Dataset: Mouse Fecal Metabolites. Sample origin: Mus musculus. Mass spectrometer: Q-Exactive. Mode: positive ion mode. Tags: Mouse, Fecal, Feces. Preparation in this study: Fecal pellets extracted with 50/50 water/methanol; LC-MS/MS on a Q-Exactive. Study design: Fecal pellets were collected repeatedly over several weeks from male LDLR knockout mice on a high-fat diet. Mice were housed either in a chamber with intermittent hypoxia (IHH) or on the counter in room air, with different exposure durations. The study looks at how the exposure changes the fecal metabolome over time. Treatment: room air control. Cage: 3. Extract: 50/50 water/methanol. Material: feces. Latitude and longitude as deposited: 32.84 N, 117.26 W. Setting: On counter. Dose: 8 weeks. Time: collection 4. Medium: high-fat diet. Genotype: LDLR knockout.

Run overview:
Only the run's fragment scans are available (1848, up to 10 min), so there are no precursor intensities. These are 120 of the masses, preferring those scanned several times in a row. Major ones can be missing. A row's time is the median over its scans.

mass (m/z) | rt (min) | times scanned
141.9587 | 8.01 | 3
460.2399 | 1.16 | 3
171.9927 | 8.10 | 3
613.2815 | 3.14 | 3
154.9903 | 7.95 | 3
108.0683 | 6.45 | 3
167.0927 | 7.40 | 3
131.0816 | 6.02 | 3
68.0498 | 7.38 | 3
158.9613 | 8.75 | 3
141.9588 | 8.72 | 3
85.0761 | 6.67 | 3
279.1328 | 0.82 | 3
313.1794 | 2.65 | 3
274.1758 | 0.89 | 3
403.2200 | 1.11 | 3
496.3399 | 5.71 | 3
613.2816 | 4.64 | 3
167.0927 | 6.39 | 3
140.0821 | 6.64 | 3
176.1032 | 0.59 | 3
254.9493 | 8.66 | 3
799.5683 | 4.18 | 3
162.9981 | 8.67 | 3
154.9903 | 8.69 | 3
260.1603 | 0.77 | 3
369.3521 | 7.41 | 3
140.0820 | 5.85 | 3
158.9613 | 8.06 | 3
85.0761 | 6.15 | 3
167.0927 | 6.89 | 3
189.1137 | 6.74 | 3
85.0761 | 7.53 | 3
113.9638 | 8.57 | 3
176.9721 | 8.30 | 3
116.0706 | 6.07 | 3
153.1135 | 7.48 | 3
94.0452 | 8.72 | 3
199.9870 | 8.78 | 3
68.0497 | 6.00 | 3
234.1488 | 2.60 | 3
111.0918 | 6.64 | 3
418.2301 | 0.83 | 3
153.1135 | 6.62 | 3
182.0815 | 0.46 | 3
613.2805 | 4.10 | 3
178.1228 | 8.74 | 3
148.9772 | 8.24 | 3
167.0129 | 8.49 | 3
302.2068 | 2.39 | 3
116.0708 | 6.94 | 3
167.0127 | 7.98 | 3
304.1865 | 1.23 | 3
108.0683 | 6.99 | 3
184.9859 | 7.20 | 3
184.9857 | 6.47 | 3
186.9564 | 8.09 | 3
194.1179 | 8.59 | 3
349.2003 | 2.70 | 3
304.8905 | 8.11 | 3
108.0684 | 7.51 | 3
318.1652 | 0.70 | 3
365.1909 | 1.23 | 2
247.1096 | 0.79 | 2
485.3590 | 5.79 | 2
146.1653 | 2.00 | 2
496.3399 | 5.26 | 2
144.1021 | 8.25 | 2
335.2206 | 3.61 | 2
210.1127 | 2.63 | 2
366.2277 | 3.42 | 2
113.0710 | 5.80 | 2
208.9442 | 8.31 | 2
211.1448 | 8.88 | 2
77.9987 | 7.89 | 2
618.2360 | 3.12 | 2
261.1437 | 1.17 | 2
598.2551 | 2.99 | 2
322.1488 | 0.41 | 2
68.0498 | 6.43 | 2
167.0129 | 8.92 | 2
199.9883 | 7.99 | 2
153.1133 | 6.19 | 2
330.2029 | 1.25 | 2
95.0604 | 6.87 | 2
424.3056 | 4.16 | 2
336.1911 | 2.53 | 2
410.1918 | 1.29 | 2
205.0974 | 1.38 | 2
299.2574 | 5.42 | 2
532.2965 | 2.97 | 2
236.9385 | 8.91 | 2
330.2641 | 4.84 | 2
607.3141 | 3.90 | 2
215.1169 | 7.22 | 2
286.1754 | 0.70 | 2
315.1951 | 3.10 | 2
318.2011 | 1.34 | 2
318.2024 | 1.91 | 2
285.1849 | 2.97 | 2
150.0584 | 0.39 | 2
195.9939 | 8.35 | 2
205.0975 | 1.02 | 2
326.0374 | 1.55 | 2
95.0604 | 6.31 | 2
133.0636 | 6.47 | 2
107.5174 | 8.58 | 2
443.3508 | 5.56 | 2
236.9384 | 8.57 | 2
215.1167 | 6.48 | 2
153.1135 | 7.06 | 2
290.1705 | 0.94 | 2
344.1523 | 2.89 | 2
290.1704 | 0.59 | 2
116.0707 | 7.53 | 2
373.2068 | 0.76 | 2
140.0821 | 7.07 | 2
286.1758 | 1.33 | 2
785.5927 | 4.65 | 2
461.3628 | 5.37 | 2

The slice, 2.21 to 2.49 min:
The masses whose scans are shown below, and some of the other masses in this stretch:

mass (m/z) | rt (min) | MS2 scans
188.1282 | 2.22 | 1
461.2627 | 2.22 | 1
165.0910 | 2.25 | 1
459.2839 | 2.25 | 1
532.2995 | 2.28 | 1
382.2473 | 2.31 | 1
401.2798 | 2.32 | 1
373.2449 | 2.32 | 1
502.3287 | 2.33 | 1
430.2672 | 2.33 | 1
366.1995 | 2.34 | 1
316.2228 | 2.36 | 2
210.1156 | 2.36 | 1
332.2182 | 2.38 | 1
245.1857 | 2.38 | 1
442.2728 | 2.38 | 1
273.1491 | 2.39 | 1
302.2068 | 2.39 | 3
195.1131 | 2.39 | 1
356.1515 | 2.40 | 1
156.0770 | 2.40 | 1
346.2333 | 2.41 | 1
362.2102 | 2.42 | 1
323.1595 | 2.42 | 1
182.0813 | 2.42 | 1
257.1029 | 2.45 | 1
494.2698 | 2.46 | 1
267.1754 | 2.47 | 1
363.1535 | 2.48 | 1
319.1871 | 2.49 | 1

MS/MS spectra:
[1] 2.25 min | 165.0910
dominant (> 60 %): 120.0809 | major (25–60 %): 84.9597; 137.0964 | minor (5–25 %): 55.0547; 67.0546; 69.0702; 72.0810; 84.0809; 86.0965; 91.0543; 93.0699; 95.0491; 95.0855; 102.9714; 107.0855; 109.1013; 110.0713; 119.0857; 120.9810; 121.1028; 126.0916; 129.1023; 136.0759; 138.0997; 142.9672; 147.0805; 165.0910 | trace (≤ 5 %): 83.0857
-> Precursor loses H2O to 147.0805, CO to 137.0964, CH2O2 to 119.0857. Fragments with one fitting formula: 120.0809 C8H10N+, 119.0857 C9H11+, 109.1013 C8H13+, 107.0855 C8H11+, 95.0855 C7H11+, 93.0699 C7H9+, 91.0543 C7H7+, 86.0965 C5H12N+, 84.0809 C5H10N+, 72.0810 C4H10N+, 69.0702 C5H9+, 67.0546 C5H7+, 55.0547 C4H7+. Often a marker: 120.0809 (phenylalanine immonium), 84.0809 (lysine or pipecolate immonium); isomers are possible. No formula scored well. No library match.

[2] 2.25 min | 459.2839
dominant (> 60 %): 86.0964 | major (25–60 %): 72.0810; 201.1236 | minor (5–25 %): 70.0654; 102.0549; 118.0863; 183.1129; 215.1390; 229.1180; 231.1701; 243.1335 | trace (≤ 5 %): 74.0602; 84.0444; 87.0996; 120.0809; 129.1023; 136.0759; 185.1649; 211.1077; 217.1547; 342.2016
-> Best ion formula, uncertain: C21H39N4O7+.
Peak assignments:
70.0654 C4H8N+
72.0810 C4H10N+
74.0602 C3H8NO+
86.0964 C5H12N+
102.0549 C4H8NO2+
118.0863 C5H12NO2+
136.0759 C8H10NO+
183.1129 C9H15N2O2+
185.1649 C10H21N2O+
201.1236 C9H17N2O3+
215.1390 C10H19N2O3+
217.1547 C10H21N2O3+
229.1180 C10H17N2O4+
231.1701 C11H23N2O3+
243.1335 C11H19N2O4+

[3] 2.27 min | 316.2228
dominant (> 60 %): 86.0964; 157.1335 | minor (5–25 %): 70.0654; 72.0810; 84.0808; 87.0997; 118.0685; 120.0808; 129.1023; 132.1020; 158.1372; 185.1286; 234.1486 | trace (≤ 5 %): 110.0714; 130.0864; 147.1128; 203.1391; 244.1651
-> C15H30N3O4+; most likely C15H29N3O4 as [M+H]+. No structure assigned. A better scan would help confirm this.
Peak assignments:
70.0654 C4H8N+
72.0810 C4H10N+
84.0808 C5H10N+
86.0964 C5H12N+
120.0808 C8H10N+
129.1023 C6H13N2O+
132.1020 C6H14NO2+
147.1128 C6H15N2O2+
157.1335 C8H17N2O+
185.1286 C9H17N2O2+
234.1486 C14H20NO2+

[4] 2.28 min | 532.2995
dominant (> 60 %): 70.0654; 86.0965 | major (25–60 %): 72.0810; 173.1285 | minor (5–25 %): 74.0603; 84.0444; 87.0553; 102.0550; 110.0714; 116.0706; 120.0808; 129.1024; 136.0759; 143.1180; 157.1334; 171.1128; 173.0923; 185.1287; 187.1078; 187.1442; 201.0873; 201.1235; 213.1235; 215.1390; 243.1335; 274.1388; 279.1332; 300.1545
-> C23H42N5O9+; most likely C23H41N5O9 as [M+H]+. No structure assigned. A better scan would help confirm this.
Peak assignments:
70.0654 C4H8N+
72.0810 C4H10N+
74.0603 C3H8NO+
84.0444 C4H6NO+
86.0965 C5H12N+
87.0553 C3H7N2O+
102.0550 C4H8NO2+
110.0714 C5H8N3+
116.0706 C5H10NO2+
120.0808 C8H10N+
129.1024 C6H13N2O+
136.0759 C8H10NO+
143.1180 C7H15N2O+
157.1334 C8H17N2O+
171.1128 C8H15N2O2+
173.0923 C7H13N2O3+
173.1285 C8H17N2O2+
185.1287 C9H17N2O2+
187.1078 C8H15N2O3+
187.1442 C9H19N2O2+
201.0873 C8H13N2O4+
201.1235 C9H17N2O3+
213.1235 C10H17N2O3+
215.1390 C10H19N2O3+
243.1335 C11H19N2O4+
274.1388 C11H20N3O5+
279.1332 C14H19N2O4+
300.1545 C13H22N3O5+

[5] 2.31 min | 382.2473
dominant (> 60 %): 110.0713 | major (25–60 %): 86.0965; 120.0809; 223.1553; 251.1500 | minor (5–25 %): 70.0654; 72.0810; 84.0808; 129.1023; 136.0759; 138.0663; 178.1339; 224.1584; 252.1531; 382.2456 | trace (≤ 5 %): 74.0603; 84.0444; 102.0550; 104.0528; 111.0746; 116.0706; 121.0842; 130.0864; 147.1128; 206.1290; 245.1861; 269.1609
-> [M+H]+ of C18H31N5O4; a weak lead is CCC(C)C(NC(=O)C(Cc1cnc[nH]1)NC(=O)C(N)CC(C)C)C(=O)O or something close to it.
Peak assignments:
70.0654 C4H8N+
72.0810 C4H10N+
84.0444 C4H6NO+
84.0808 C5H10N+
86.0965 C5H12N+
110.0713 C5H8N3+
120.0809 C8H10N+
129.1023 C6H13N2O+
136.0759 C8H10NO+
138.0663 C6H8N3O+
178.1339 C10H16N3+
223.1553 C11H19N4O+
251.1500 C12H19N4O2+
382.2456 C18H32N5O4+ (precursor)

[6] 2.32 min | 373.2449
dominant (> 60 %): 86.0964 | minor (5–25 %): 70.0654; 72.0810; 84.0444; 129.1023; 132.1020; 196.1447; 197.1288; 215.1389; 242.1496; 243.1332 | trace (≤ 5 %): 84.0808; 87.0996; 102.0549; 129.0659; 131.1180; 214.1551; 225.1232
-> [M+H]+ of C17H32N4O5; a weak lead is Gln-Leu-Ile, CCC(C)C(NC(=O)C(CC(C)C)NC(=O)C(N)CCC(N)=O)C(=O)O or something close to it. Class: Carboxylic acids and derivatives.
Peak assignments:
70.0654 C4H8N+
72.0810 C4H10N+
84.0444 C4H6NO+
84.0808 C5H10N+
86.0964 C5H12N+
102.0549 C4H8NO2+
129.0659 C5H9N2O2+
129.1023 C6H13N2O+
132.1020 C6H14NO2+
196.1447 C10H18N3O+
197.1288 C10H17N2O2+
215.1389 C10H19N2O3+
225.1232 C11H17N2O3+
242.1496 C11H20N3O3+
243.1332 C11H19N2O4+

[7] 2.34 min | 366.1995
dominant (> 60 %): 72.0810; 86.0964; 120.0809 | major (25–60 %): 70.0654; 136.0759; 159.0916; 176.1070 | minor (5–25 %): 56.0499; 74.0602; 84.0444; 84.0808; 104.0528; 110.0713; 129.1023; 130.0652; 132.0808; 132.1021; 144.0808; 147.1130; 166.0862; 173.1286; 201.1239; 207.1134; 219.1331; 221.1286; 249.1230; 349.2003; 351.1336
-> [M+H]+ of C18H27N3O5; a weak lead is Ser-Ile-Phe, CCC(C)C(NC(=O)C(N)CO)C(=O)NC(Cc1ccccc1)C(=O)O or something close to it. Class: Polypeptides.
Peak assignments:
56.0499 C3H6N+
70.0654 C4H8N+
72.0810 C4H10N+
74.0602 C3H8NO+
84.0444 C4H6NO+
84.0808 C5H10N+
86.0964 C5H12N+
110.0713 C5H8N3+
120.0809 C8H10N+
129.1023 C6H13N2O+
130.0652 C9H8N+
132.0808 C9H10N+
132.1021 C6H14NO2+
136.0759 C8H10NO+
144.0808 C10H10N+
147.1130 C6H15N2O2+
159.0916 C10H11N2+
166.0862 C9H12NO2+
173.1286 C8H17N2O2+
176.1070 C11H14NO+
201.1239 C9H17N2O3+
207.1134 C11H15N2O2+
219.1331 C9H19N2O4+
221.1286 C12H17N2O2+
249.1230 C13H17N2O3+

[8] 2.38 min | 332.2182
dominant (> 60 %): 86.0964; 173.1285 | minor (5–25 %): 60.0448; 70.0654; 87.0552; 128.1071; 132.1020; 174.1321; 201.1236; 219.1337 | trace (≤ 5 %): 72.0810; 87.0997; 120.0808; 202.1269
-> [M+H]+ of C15H29N3O5; a weak lead is Ser-Ile-Leu, CCC(C)C(NC(=O)C(N)CO)C(=O)NC(CC(C)C)C(=O)O or something close to it.
Peak assignments:
60.0448 C2H6NO+
70.0654 C4H8N+
72.0810 C4H10N+
86.0964 C5H12N+
87.0552 C3H7N2O+
120.0808 C8H10N+
128.1071 C7H14NO+
132.1020 C6H14NO2+
173.1285 C8H17N2O2+
201.1236 C9H17N2O3+
219.1337 C9H19N2O4+

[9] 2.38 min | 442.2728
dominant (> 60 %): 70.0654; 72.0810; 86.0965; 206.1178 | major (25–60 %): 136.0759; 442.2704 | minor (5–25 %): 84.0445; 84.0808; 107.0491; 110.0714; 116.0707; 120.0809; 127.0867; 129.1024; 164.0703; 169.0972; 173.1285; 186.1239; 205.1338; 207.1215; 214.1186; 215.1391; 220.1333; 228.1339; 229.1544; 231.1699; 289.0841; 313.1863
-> C25H36N3O4+; most likely C25H35N3O4 as [M+H]+. No structure assigned. Class: Phenols.
Peak assignments:
70.0654 C4H8N+
72.0810 C4H10N+
84.0445 C4H6NO+
84.0808 C5H10N+
86.0965 C5H12N+
107.0491 C7H7O+
110.0714 C5H8N3+
116.0707 C5H10NO2+
120.0809 C8H10N+
127.0867 C6H11N2O+
129.1024 C6H13N2O+
136.0759 C8H10NO+
164.0703 C9H10NO2+
169.0972 C8H13N2O2+
173.1285 C8H17N2O2+
186.1239 C8H16N3O2+
205.1338 C12H17N2O+
206.1178 C12H16NO2+
214.1186 C9H16N3O3+
215.1391 C10H19N2O3+
220.1333 C13H18NO2+
228.1339 C10H18N3O3+
229.1544 C11H21N2O3+
231.1699 C11H23N2O3+
442.2704 C25H36N3O4+ (precursor)
Ranked candidates for C25H35N3O4 [M+H]+:
NCCCCN(CCCNC(=O)CCc1ccc(O)cc1)C(=O)CCc1ccc(O)cc1 (in silico) (0.09)
O=C(CCc1ccc(O)cc1)NCCCCNCCCNC(=O)CCc1ccc(O)cc1 (in silico) (0.05)
something else (0.86)

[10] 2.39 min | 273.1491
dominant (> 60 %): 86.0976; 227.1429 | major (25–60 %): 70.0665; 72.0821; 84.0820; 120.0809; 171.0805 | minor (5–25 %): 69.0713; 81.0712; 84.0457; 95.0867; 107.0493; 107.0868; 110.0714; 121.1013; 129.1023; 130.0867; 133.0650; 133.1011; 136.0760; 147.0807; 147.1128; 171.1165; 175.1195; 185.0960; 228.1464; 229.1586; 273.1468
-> Precursor loses CH2O2 to 227.1429. Fragments with one fitting formula: 133.1011 C10H13+, 121.1013 C9H13+, 120.0809 C8H10N+, 107.0868 C8H11+, 95.0867 C7H11+, 86.0976 C5H12N+, 84.0820 C5H10N+, 84.0457 C4H6NO+, 81.0712 C6H9+. Often a marker: 120.0809 (phenylalanine immonium), 86.0976 (leucine or isoleucine immonium), 84.0820 (lysine or pipecolate immonium); isomers are possible. No formula scored well. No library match.

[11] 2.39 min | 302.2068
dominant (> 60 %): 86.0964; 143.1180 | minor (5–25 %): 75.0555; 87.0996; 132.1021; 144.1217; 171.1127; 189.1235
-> C14H28N3O4+; most likely C14H27N3O4 as [M+H]+. No structure assigned.
Peak assignments:
75.0555 C2H7N2O+
86.0964 C5H12N+
132.1021 C6H14NO2+
143.1180 C7H15N2O+
171.1127 C8H15N2O2+
189.1235 C8H17N2O3+
Ranked candidates for C14H27N3O4 [M+H]+:
Gly-Ile-Ile, CCC(C)C(NC(=O)C(NC(=O)CN)C(C)CC)C(=O)O (0.17)
Gly-Leu-Ile, CCC(C)C(NC(=O)C(CC(C)C)NC(=O)CN)C(=O)O (0.05)
Gly-Ile-Leu, CCC(C)C(NC(=O)CN)C(=O)NC(CC(C)C)C(=O)O (0.04)
something else (0.74)

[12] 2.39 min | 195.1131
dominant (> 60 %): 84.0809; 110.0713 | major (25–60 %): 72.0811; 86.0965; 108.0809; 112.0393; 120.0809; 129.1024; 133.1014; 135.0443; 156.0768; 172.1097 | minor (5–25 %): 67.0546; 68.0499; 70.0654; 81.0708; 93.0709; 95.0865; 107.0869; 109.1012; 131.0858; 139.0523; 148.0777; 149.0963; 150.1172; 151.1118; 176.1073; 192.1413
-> Best ion formula, uncertain: C10H15N2O2+.
Peak assignments:
67.0546 C5H7+
68.0499 C4H6N+
70.0654 C4H8N+
72.0811 C4H10N+
81.0708 C6H9+
84.0809 C5H10N+
86.0965 C5H12N+
93.0709 C7H9+
95.0865 C7H11+
107.0869 C8H11+
108.0809 C7H10N+
109.1012 C8H13+
112.0393 C5H6NO2+
120.0809 C8H10N+
129.1024 C6H13N2O+
135.0443 C8H7O2+
Ranked candidates for C10H14N2O2 [M+H]+:
1,3-dinitrosoadamantane, O=NC12CC3CC(C1)CC(N=O)(C3)C2 (0.14)
something else (0.86)

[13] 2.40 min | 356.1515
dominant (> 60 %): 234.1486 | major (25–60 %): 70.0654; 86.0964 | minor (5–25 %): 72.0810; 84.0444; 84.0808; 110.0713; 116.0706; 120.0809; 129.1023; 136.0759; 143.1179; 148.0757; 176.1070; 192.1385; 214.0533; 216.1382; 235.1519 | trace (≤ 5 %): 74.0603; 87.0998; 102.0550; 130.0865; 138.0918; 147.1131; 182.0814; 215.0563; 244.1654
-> Fragments with one fitting formula: 120.0809 C8H10N+, 116.0706 C5H10NO2+, 86.0964 C5H12N+, 84.0808 C5H10N+, 84.0444 C4H6NO+, 72.0810 C4H10N+, 70.0654 C4H8N+. Often a marker: 120.0809 (phenylalanine immonium), 86.0964 (leucine or isoleucine immonium), 70.0654 (proline immonium); isomers are possible. No formula scored well. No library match.

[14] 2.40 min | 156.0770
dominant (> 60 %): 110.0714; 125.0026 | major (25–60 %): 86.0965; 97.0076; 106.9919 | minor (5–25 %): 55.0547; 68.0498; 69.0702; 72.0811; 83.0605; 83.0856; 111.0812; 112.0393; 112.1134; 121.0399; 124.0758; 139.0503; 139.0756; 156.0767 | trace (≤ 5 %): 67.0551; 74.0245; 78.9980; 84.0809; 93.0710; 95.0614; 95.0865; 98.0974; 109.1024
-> Composition C6H10N3O2+; not identified further. Some main peaks are unassigned, so the spectrum may be mixed.

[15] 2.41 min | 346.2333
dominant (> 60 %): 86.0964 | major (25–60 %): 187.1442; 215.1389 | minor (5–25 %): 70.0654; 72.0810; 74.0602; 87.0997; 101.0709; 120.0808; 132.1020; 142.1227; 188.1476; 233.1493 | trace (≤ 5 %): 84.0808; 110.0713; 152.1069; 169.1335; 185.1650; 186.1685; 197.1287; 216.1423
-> C16H32N3O5+; most likely C16H31N3O5 as [M+H]+. No structure assigned.
Peak assignments:
70.0654 C4H8N+
72.0810 C4H10N+
74.0602 C3H8NO+
86.0964 C5H12N+
101.0709 C4H9N2O+
120.0808 C8H10N+
132.1020 C6H14NO2+
142.1227 C8H16NO+
152.1069 C9H14NO+
169.1335 C9H17N2O+
187.1442 C9H19N2O2+
197.1287 C10H17N2O2+
215.1389 C10H19N2O3+
233.1493 C10H21N2O4+
Ranked candidates for C16H31N3O5 [M+H]+:
Thr-Ile-Ile, CCC(C)C(NC(=O)C(NC(=O)C(N)C(C)O)C(C)CC)C(=O)O (0.13)
Thr-Ile-Leu, CCC(C)C(NC(=O)C(N)C(C)O)C(=O)NC(CC(C)C)C(=O)O (0.07)
Thr-Leu-Ile, CCC(C)C(NC(=O)C(CC(C)C)NC(=O)C(N)C(C)O)C(=O)O (0.05)
something else (0.75)

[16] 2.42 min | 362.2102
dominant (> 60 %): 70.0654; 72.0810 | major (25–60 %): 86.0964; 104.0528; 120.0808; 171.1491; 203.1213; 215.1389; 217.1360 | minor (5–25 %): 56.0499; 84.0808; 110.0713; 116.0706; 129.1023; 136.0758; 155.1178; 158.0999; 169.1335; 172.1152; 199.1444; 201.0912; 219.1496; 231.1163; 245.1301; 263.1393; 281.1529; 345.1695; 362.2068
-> C19H28N3O4+; most likely C19H27N3O4 as [M+H]+. No structure assigned.
Peak assignments:
56.0499 C3H6N+
70.0654 C4H8N+
72.0810 C4H10N+
84.0808 C5H10N+
86.0964 C5H12N+
110.0713 C5H8N3+
116.0706 C5H10NO2+
120.0808 C8H10N+
129.1023 C6H13N2O+
136.0758 C8H10NO+
155.1178 C8H15N2O+
169.1335 C9H17N2O+
171.1491 C9H19N2O+
199.1444 C10H19N2O2+
201.0912 C13H13O2+
215.1389 C10H19N2O3+
219.1496 C13H19N2O+
231.1163 C18H15+
245.1301 C14H17N2O2+
263.1393 C14H19N2O3+
362.2068 C19H28N3O4+ (precursor)
Ranked candidates for C19H27N3O4 [M+H]+:
Pro-Phe-Val, CC(C)C(NC(=O)C(Cc1ccccc1)NC(=O)C1CCCN1)C(=O)O (0.09)
Phe-Pro-Val, CC(C)C(NC(=O)C1CCCN1C(=O)C(N)Cc1ccccc1)C(=O)O (0.03)
something else (0.88)

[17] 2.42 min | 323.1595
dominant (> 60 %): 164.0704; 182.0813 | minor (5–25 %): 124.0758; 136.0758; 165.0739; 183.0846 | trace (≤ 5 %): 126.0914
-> Best ion formula, uncertain: C16H23N2O5+.
Peak assignments:
124.0758 C7H10NO+
136.0758 C8H10NO+
164.0704 C9H10NO2+
182.0813 C9H12NO3+

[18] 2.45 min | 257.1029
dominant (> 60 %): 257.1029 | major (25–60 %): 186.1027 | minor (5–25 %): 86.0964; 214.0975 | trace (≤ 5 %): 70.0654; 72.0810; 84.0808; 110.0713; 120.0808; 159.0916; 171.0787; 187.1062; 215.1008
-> Likely Lumiflavin, Cc1cc2nc3c(O)nc(=O)nc-3n(C)c2cc1C (C13H12N4O2, [M+H]+).
Peak assignments:
70.0654 C4H8N+
110.0713 C5H8N3+
120.0808 C8H10N+
186.1027 C11H12N3+
214.0975 C12H12N3O+
257.1029 C13H13N4O2+ (precursor)
Ranked candidates for C13H12N4O2 [M+H]+:
Lumiflavin, Cc1cc2nc3c(O)nc(=O)nc-3n(C)c2cc1C (0.80)
something else (0.20)

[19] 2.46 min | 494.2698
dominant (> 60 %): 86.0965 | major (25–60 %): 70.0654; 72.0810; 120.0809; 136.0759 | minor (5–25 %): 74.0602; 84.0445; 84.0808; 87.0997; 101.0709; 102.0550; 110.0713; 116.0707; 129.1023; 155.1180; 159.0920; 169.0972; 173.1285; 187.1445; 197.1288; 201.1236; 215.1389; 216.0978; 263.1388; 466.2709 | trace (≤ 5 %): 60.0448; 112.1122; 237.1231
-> Fragments with one fitting formula: 120.0809 C8H10N+, 116.0707 C5H10NO2+, 102.0550 C4H8NO2+, 101.0709 C4H9N2O+, 86.0965 C5H12N+, 84.0808 C5H10N+, 84.0445 C4H6NO+, 74.0602 C3H8NO+, 72.0810 C4H10N+, 70.0654 C4H8N+. Often a marker: 120.0809 (phenylalanine immonium), 86.0965 (leucine or isoleucine immonium), 70.0654 (proline immonium); isomers are possible. No formula scored well. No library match.

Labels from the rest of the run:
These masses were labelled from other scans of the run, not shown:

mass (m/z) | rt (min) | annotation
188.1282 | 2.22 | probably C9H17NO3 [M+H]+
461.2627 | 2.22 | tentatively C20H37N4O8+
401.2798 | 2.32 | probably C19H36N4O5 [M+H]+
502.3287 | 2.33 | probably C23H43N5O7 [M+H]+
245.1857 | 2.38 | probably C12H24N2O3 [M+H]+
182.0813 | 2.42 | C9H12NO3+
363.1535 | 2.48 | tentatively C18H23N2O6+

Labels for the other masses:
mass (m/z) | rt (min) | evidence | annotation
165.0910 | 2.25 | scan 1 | unassigned
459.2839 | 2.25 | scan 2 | tentatively C21H39N4O7+
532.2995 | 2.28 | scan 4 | probably C23H41N5O9 [M+H]+
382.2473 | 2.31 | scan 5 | tentatively CCC(C)C(NC(=O)C(Cc1cnc[nH]1)NC(=O)C(N)CC(C)C)C(=O)O or an isomer, C18H31N5O4 [M+H]+
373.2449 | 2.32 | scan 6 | tentatively Gln-Leu-Ile or an isomer, C17H32N4O5 [M+H]+
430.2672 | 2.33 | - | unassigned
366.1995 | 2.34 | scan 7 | tentatively Ser-Ile-Phe or an isomer, C18H27N3O5 [M+H]+
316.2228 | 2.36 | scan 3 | probably C15H29N3O4 [M+H]+
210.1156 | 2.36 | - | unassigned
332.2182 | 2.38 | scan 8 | tentatively Ser-Ile-Leu or an isomer, C15H29N3O5 [M+H]+
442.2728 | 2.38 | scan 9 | probably C25H35N3O4 [M+H]+
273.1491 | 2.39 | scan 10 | unassigned
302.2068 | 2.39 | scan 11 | probably C14H27N3O4 [M+H]+
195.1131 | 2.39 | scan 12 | tentatively C10H15N2O2+
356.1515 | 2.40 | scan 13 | unassigned
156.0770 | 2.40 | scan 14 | probably C6H10N3O2+ (the spectrum may be mixed)
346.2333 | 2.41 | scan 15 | probably C16H31N3O5 [M+H]+
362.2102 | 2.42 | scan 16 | probably C19H27N3O4 [M+H]+
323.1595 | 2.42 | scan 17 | tentatively C16H23N2O5+
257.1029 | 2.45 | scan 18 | likely Lumiflavin, C13H12N4O2 [M+H]+
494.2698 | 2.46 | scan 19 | unassigned
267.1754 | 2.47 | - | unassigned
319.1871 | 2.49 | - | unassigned